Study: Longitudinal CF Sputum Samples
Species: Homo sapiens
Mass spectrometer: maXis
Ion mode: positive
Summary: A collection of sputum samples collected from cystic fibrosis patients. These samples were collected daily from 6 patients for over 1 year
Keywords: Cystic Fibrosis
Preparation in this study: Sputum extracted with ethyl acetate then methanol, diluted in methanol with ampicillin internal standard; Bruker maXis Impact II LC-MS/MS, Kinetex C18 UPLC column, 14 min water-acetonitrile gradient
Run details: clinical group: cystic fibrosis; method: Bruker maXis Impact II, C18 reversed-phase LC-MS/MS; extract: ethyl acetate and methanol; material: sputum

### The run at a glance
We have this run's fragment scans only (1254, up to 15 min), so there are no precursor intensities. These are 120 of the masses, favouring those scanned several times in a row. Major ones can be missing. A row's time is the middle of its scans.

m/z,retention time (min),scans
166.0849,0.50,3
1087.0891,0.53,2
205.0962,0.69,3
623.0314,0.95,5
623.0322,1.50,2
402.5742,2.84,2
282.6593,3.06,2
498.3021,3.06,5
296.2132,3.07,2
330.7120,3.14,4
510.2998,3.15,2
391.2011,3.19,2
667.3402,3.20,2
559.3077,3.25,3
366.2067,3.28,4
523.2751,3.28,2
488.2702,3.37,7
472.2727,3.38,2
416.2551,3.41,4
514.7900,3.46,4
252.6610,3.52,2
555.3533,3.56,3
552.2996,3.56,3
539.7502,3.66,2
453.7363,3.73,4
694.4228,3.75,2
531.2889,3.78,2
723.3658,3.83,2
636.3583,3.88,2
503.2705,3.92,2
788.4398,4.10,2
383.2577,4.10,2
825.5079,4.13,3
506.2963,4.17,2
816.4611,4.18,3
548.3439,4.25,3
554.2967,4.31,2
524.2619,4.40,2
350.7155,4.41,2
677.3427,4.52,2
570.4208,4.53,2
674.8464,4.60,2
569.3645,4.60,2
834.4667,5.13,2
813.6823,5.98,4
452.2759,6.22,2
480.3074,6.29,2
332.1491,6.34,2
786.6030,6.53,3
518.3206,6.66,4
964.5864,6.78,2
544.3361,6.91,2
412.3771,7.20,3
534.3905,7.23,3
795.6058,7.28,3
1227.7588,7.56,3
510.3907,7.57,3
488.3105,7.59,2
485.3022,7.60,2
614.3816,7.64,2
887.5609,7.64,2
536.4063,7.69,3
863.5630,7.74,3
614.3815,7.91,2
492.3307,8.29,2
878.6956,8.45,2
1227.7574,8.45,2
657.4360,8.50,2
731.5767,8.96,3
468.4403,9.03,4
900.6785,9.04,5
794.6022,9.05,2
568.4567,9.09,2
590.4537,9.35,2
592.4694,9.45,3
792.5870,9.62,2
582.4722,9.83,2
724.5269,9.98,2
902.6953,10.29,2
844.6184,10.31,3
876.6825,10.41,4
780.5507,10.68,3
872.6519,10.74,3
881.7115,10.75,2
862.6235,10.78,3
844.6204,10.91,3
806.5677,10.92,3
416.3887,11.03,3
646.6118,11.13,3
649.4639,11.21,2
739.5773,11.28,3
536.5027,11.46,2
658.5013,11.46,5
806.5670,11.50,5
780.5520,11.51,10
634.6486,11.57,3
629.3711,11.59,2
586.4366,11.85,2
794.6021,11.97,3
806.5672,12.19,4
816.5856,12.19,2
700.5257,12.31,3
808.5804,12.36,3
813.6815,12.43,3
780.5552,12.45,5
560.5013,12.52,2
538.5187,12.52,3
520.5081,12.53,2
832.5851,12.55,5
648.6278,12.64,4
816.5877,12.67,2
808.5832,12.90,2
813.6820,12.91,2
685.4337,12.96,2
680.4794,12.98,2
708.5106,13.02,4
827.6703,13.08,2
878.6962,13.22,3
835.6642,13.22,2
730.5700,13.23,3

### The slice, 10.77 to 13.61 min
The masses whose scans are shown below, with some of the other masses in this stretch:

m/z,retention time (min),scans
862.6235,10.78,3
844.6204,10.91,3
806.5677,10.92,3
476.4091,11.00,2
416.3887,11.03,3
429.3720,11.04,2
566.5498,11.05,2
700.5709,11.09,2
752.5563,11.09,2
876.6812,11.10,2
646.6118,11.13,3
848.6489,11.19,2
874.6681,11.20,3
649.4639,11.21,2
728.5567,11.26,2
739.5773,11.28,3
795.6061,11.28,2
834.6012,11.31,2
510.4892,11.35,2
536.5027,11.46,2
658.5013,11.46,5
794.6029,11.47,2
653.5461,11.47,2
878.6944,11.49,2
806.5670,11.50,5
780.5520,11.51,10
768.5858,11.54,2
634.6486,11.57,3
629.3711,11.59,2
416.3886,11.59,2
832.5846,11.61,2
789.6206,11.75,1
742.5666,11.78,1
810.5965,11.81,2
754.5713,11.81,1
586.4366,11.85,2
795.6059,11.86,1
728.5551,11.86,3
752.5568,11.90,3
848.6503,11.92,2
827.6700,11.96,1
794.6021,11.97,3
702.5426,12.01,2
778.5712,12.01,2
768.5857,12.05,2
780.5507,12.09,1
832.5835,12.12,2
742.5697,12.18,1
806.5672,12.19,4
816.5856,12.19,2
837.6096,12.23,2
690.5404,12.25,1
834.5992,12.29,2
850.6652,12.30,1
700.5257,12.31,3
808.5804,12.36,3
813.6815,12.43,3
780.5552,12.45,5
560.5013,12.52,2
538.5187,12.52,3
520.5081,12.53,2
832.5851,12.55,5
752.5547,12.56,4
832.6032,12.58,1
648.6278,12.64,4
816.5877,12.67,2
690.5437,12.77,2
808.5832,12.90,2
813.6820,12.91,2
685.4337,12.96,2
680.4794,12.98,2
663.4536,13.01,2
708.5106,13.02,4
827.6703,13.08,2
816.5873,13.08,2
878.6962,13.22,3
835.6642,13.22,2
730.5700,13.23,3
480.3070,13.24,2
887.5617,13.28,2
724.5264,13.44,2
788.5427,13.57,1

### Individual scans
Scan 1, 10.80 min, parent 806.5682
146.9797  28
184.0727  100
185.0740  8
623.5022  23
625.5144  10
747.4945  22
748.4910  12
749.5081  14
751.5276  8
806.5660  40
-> C46H81NO8P+; most likely C46H80NO8P as [M+H]+. No structure assigned. Likely class: Glycerophospholipids.
Peaks:
- m/z 623.5022 C44H65NO+•
- m/z 749.5081 C43H74O8P+ (C3H7N lost)

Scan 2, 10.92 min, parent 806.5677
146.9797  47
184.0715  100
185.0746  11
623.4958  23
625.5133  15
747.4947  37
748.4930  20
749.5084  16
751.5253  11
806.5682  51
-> C46H81NO8P+; most likely C46H80NO8P as [M+H]+. No structure assigned. Likely class: Glycerophospholipids.
Peaks:
- m/z 623.4958 C34H72O7P+
- m/z 751.5253 C46H74NO5P+•
- m/z 806.5682 C46H81NO8P+ (precursor)

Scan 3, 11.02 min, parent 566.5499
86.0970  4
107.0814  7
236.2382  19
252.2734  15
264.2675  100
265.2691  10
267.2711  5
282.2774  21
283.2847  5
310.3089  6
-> [M+H]+ of Cer 18:1;O2/18:0, C36H71NO3 (rule-based lipid annotation).
Peaks:
- m/z 264.2675 C18H34N+
- m/z 282.2774 C18H36NO+
- m/z 310.3089 C20H40NO+

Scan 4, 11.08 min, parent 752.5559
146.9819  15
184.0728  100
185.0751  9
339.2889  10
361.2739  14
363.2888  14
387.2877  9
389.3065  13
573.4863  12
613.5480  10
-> The ion is C43H79NO7P+. Likely class: Glycerophospholipids.
Peaks:
- m/z 339.2889 C24H37N+•
- m/z 361.2739 C26H35N+•
- m/z 363.2888 C26H37N+•
- m/z 387.2877 C25H39O3+
- m/z 389.3065 C28H39N+•

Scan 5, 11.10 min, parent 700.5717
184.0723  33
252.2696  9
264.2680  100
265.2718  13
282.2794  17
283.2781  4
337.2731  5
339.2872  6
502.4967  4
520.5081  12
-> The fragments point to hexosylceramide: HexCer 18:1;O2/16:0, C40H77NO8, [M+H]+. Double-bond positions are not determined.
Peaks:
- m/z 339.2872 C21H39O3+
- m/z 502.4967 C34H64NO+

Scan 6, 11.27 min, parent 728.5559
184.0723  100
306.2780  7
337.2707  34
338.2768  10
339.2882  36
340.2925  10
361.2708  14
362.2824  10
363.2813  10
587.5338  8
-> The ion is C41H79NO7P+.
Peaks:
- m/z 306.2780 C20H36NO+
- m/z 337.2707 C21H37O3+
- m/z 339.2882 C21H39O3+
- m/z 361.2708 C23H37O3+
- m/z 362.2824 C26H36N+
- m/z 587.5338 C39H71O3+

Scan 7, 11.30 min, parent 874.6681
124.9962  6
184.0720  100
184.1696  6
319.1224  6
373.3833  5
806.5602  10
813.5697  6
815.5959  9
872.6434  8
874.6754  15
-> Level 3: PC O-44:7 | C52H92NO7P | [M+H]+.

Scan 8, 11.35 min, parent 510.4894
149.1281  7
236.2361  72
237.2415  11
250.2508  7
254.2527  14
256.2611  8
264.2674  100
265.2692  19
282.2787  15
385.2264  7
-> Cer 32:1;O2, C32H63NO3, [M+H]+; ceramide by its class-specific fragments.
Peaks:
- m/z 236.2361 C16H30N+
- m/z 250.2508 C17H32N+
- m/z 256.2611 C16H34NO+
- m/z 264.2674 C18H34N+

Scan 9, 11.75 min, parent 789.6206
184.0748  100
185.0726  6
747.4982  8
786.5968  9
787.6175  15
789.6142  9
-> Tentative composition C44H87NO8P+. The selected precursor is its M+1 isotope peak.

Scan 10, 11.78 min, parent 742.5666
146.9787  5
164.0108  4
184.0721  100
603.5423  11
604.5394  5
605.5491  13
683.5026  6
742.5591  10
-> Tentative composition C40H82NNaO7P+. This ion alone may not settle the call.
Peaks:
- m/z 603.5423 C36H76O4P+
- m/z 604.5394 C35H75NO4P+
- m/z 742.5591 C40H82NNaO7P+ (precursor)

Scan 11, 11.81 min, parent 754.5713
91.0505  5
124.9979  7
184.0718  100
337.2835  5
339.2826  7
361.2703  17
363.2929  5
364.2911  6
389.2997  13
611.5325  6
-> Tentative composition C43H81NO7P+. Likely class: Glycerophospholipids.
Peaks:
- m/z 124.9979 C2H6O4P+
- m/z 337.2835 C18H42O3P+
- m/z 361.2703 C23H37O3+

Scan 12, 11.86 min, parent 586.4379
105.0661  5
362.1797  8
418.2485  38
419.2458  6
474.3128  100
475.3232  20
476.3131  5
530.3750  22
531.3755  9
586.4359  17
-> Tentative composition C38H56N3O2+. A better scan would help confirm this.

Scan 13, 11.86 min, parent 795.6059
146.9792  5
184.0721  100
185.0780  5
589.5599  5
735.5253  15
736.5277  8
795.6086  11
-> A weak lead: PC O-38:5, C46H84NO7P, [M+H]+. The selected precursor is its M+1 isotope peak.

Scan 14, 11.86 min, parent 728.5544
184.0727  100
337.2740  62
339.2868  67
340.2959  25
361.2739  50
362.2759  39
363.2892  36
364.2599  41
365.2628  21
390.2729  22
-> C41H79NO7P+; most likely C41H78NO7P as [M+H]+. No structure assigned. A better scan would help confirm this.
Peaks:
- m/z 337.2740 C24H35N+•
- m/z 339.2868 C21H39O3+
- m/z 361.2739 C26H35N+•
- m/z 363.2892 C26H37N+•
- m/z 390.2729 C20H41NO4P+

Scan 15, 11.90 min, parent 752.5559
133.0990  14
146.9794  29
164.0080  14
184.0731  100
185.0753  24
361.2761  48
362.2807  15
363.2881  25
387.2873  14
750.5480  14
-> Tentative composition C43H79NO7P+.

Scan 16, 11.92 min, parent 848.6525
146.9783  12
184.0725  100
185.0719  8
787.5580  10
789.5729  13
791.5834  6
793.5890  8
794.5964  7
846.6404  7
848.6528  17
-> A weak lead: PC O-42:6, C50H90NO7P, [M+H]+. A better scan would help confirm this.
Peaks:
- m/z 789.5729 C47H82O7P+ (C3H9N lost)
- m/z 848.6528 C50H91NO7P+ (precursor)

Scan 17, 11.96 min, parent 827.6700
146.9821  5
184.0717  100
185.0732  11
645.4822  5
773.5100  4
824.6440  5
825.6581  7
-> A weak lead: PC O-40:3, C48H92NO7P, [M+H]+. The selected precursor is its M+1 isotope peak.

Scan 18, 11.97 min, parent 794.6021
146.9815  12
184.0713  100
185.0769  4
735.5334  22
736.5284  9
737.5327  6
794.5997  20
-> Probably PC O-38:5, C46H84NO7P, as [M+H]+. A better scan would help confirm this.

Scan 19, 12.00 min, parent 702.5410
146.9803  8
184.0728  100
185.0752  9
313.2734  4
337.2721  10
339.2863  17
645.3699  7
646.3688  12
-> C39H77NO7P+; most likely C39H76NO7P as [M+H]+. No structure assigned. Likely class: Glycerophospholipids. A better scan would help confirm this.
Peaks:
- m/z 337.2721 C21H37O3+
- m/z 339.2863 C21H39O3+

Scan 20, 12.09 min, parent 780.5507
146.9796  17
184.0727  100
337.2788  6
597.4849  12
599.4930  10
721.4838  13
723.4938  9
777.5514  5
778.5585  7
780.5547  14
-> Tentative composition C42H80NNaO8P+. Likely class: Glycerophospholipids.
Peaks:
- m/z 597.4849 C39H65O4+
- m/z 780.5547 C42H80NNaO8P+ (precursor)

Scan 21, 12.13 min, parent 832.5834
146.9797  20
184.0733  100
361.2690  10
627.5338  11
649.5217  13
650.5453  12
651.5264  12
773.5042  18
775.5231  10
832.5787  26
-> The ion is C48H83NO8P+.

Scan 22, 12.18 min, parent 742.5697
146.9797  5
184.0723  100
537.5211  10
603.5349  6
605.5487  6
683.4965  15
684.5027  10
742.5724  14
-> Probably PC O-34:3, C42H80NO7P, as [M+H]+.
Peaks:
- m/z 537.5211 C35H69O3+
- m/z 683.4965 C39H72O7P+ (C3H9N lost)
- m/z 684.5027 C39H73O7P+•
- m/z 742.5724 C42H81NO7P+ (precursor)

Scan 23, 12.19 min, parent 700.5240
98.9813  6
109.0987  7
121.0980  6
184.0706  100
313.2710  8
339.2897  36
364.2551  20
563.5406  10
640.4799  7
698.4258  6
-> Tentative composition C37H76NNaO7P+.

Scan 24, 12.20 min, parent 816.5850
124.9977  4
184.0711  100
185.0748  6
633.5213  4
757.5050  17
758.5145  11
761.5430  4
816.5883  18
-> A weak lead: PC O-40:8, C48H82NO7P, [M+H]+. A better scan would help confirm this.
Peaks:
- m/z 633.5213 C43H69O3+
- m/z 761.5430 C45H78O7P+ (C3H5N lost)
- m/z 816.5883 C48H83NO7P+ (precursor)

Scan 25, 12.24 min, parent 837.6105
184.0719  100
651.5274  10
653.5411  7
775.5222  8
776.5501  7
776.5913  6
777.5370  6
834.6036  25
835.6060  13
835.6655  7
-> C47H86N2O8P+; most likely C47H82NO8P as [M+NH4]+. No structure assigned. Likely class: Glycerophospholipids.
Peaks:
- m/z 776.5501 C45H79NO7P+ (C2H7NO lost)
- m/z 776.5913 C46H83NO6P+ (CH3NO2 lost)
- m/z 777.5370 C45H78O8P+ (C2H8N2 lost)

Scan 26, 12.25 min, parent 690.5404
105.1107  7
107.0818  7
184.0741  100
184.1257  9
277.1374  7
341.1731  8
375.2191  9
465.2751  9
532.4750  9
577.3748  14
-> Probably PC O-30:1, C38H76NO7P, as [M+H]+.

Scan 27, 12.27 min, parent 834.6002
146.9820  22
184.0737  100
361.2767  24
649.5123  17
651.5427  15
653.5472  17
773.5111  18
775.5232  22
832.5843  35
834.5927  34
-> Probably PC 40:6, C48H84NO8P, as [M+H]+.
Peaks:
- m/z 653.5472 C43H73O4+
- m/z 775.5232 C45H76O8P+ (C3H9N lost)
- m/z 834.5927 C48H85NO8P+ (precursor)

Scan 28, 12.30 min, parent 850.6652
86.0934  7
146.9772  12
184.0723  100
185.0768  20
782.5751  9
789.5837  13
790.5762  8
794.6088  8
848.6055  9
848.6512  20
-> Probably PC O-42:5, C50H92NO7P, as [M+H]+.

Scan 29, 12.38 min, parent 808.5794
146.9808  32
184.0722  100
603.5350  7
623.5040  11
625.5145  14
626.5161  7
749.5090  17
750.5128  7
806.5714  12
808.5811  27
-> Probably PC 38:5, C46H82NO8P, as [M+H]+. A better scan would help confirm this.
Peaks:
- m/z 623.5040 C44H65NO+•
- m/z 749.5090 C43H74O8P+ (C3H9N lost)
- m/z 808.5811 C46H83NO8P+ (precursor)

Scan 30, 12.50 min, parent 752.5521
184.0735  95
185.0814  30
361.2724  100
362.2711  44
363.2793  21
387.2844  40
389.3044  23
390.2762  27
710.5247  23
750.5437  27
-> Tentative composition C41H80NNaO7P+. This ion alone may not settle the call.
Peaks:
- m/z 185.0814 C12H11NO+•
- m/z 361.2724 C23H37O3+
- m/z 387.2844 C23H40NaO3+
- m/z 389.3044 C28H39N+•
- m/z 390.2762 C27H36NO+

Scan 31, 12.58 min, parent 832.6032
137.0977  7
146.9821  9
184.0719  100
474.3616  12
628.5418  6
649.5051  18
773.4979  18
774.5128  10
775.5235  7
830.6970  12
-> A weak lead: PS 39:1, C45H86NO10P, [M+H]+.
Peaks:
- m/z 146.9821 C4H4O4P+

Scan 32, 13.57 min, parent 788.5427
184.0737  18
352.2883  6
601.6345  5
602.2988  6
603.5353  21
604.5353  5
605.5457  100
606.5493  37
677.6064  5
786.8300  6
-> Probably PS 36:2, C42H78NO10P, as [M+H]+.
Peaks:
- m/z 605.5457 C39H73O4+

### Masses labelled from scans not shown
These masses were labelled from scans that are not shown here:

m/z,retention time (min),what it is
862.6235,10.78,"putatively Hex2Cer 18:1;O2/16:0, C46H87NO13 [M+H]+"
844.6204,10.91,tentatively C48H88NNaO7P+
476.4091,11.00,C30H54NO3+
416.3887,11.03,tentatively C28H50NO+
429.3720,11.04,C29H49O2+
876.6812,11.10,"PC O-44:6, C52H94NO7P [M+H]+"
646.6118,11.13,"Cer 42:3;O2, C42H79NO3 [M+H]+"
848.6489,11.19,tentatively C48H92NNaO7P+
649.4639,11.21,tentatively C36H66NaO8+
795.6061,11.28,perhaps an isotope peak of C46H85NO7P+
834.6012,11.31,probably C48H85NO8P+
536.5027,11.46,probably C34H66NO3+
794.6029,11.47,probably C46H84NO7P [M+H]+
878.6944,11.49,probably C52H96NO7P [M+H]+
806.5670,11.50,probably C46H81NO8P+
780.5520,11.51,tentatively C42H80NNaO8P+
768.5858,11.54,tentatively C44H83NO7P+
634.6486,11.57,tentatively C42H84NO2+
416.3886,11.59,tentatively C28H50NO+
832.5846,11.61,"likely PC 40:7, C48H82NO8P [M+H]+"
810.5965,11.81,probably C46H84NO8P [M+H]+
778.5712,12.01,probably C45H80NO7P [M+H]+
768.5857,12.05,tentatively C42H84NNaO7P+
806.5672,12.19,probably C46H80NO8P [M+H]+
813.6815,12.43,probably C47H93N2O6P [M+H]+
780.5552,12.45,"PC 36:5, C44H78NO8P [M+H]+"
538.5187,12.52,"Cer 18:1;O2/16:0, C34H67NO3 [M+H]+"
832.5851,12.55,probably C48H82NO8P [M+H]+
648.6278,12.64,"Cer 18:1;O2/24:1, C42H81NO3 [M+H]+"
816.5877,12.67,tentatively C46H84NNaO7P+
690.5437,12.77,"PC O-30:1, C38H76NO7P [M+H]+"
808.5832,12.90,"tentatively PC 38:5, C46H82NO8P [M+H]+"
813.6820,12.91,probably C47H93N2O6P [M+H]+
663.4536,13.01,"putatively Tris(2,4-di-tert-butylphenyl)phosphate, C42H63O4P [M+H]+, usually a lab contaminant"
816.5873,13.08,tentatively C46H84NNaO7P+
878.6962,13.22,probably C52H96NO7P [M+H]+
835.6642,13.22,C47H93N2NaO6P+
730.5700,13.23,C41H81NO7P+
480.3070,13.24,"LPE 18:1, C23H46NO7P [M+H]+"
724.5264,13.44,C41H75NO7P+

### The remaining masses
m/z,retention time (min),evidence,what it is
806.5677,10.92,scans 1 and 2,probably C46H80NO8P [M+H]+
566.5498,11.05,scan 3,"Cer 18:1;O2/18:0, C36H71NO3 [M+H]+"
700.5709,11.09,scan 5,"HexCer 18:1;O2/16:0, C40H77NO8 [M+H]+"
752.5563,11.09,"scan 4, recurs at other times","C43H79NO7P+ (perhaps background, or a peak's tail)"
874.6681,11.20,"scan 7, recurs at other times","PC O-44:7, C52H92NO7P [M+H]+ (perhaps background, or a peak's tail)"
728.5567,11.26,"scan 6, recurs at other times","C41H79NO7P+ (perhaps background, or a peak's tail)"
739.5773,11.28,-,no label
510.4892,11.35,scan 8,"Cer 32:1;O2, C32H63NO3 [M+H]+"
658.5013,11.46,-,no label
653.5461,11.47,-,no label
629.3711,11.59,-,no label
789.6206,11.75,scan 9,perhaps an isotope peak of C44H87NO8P+
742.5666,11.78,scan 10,tentatively C40H82NNaO7P+
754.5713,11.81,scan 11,tentatively C43H81NO7P+
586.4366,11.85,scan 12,tentatively C38H56N3O2+
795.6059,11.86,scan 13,perhaps an isotope peak of C46H85NO7P+
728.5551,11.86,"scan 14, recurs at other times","probably C41H78NO7P [M+H]+ (perhaps background, or a peak's tail)"
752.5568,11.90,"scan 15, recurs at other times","tentatively C43H79NO7P+ (perhaps background, or a peak's tail)"
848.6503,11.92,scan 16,"tentatively PC O-42:6, C50H90NO7P [M+H]+"
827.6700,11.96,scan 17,perhaps an isotope peak of C48H93NO7P+
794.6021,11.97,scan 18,"likely PC O-38:5, C46H84NO7P [M+H]+"
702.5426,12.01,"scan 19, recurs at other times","probably C39H76NO7P [M+H]+ (perhaps background, or a peak's tail)"
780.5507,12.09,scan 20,tentatively C42H80NNaO8P+
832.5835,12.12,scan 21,probably C48H83NO8P+
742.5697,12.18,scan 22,"likely PC O-34:3, C42H80NO7P [M+H]+"
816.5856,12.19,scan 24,"tentatively PC O-40:8, C48H82NO7P [M+H]+"
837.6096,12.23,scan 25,probably C47H82NO8P [M+NH4]+
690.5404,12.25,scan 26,"likely PC O-30:1, C38H76NO7P [M+H]+"
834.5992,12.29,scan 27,"likely PC 40:6, C48H84NO8P [M+H]+"
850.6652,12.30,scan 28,"likely PC O-42:5, C50H92NO7P [M+H]+"
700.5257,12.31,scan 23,tentatively C37H76NNaO7P+
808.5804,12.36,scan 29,"likely PC 38:5, C46H82NO8P [M+H]+"
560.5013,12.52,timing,probably [M+Na]+ of the molecule that gives 538.5187 (Cer 18:1;O2/16:0)
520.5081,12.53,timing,probably [M+H-H2O]+ of the molecule that gives 538.5187 (Cer 18:1;O2/16:0)
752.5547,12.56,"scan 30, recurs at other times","tentatively C41H80NNaO7P+ (perhaps background, or a peak's tail)"
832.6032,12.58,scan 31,"tentatively PS 39:1, C45H86NO10P [M+H]+"
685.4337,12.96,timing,"probably [M+Na]+ of the molecule that gives 663.4536 (putatively Tris(2,4-di-tert-butylphenyl)phosphate), usually a lab contaminant"
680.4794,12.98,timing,"probably [M+NH4]+ of the molecule that gives 663.4536 (putatively Tris(2,4-di-tert-butylphenyl)phosphate), usually a lab contaminant"
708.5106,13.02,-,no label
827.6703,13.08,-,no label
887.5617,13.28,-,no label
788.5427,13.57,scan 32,"likely PS 36:2, C42H78NO10P [M+H]+"

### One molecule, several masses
- At 12.52 min, 3 masses probably come from one molecule, Cer 18:1;O2/16:0 (C34H67NO3): 538.5187 [M+H]+, 560.5013 [M+Na]+ and 520.5081 [M+H-H2O]+.
- At 13.01 min, 3 masses probably come from one molecule, putatively Tris(2,4-di-tert-butylphenyl)phosphate (C42H63O4P), usually a lab contaminant: 663.4536 [M+H]+, 685.4337 [M+Na]+ and 680.4794 [M+NH4]+.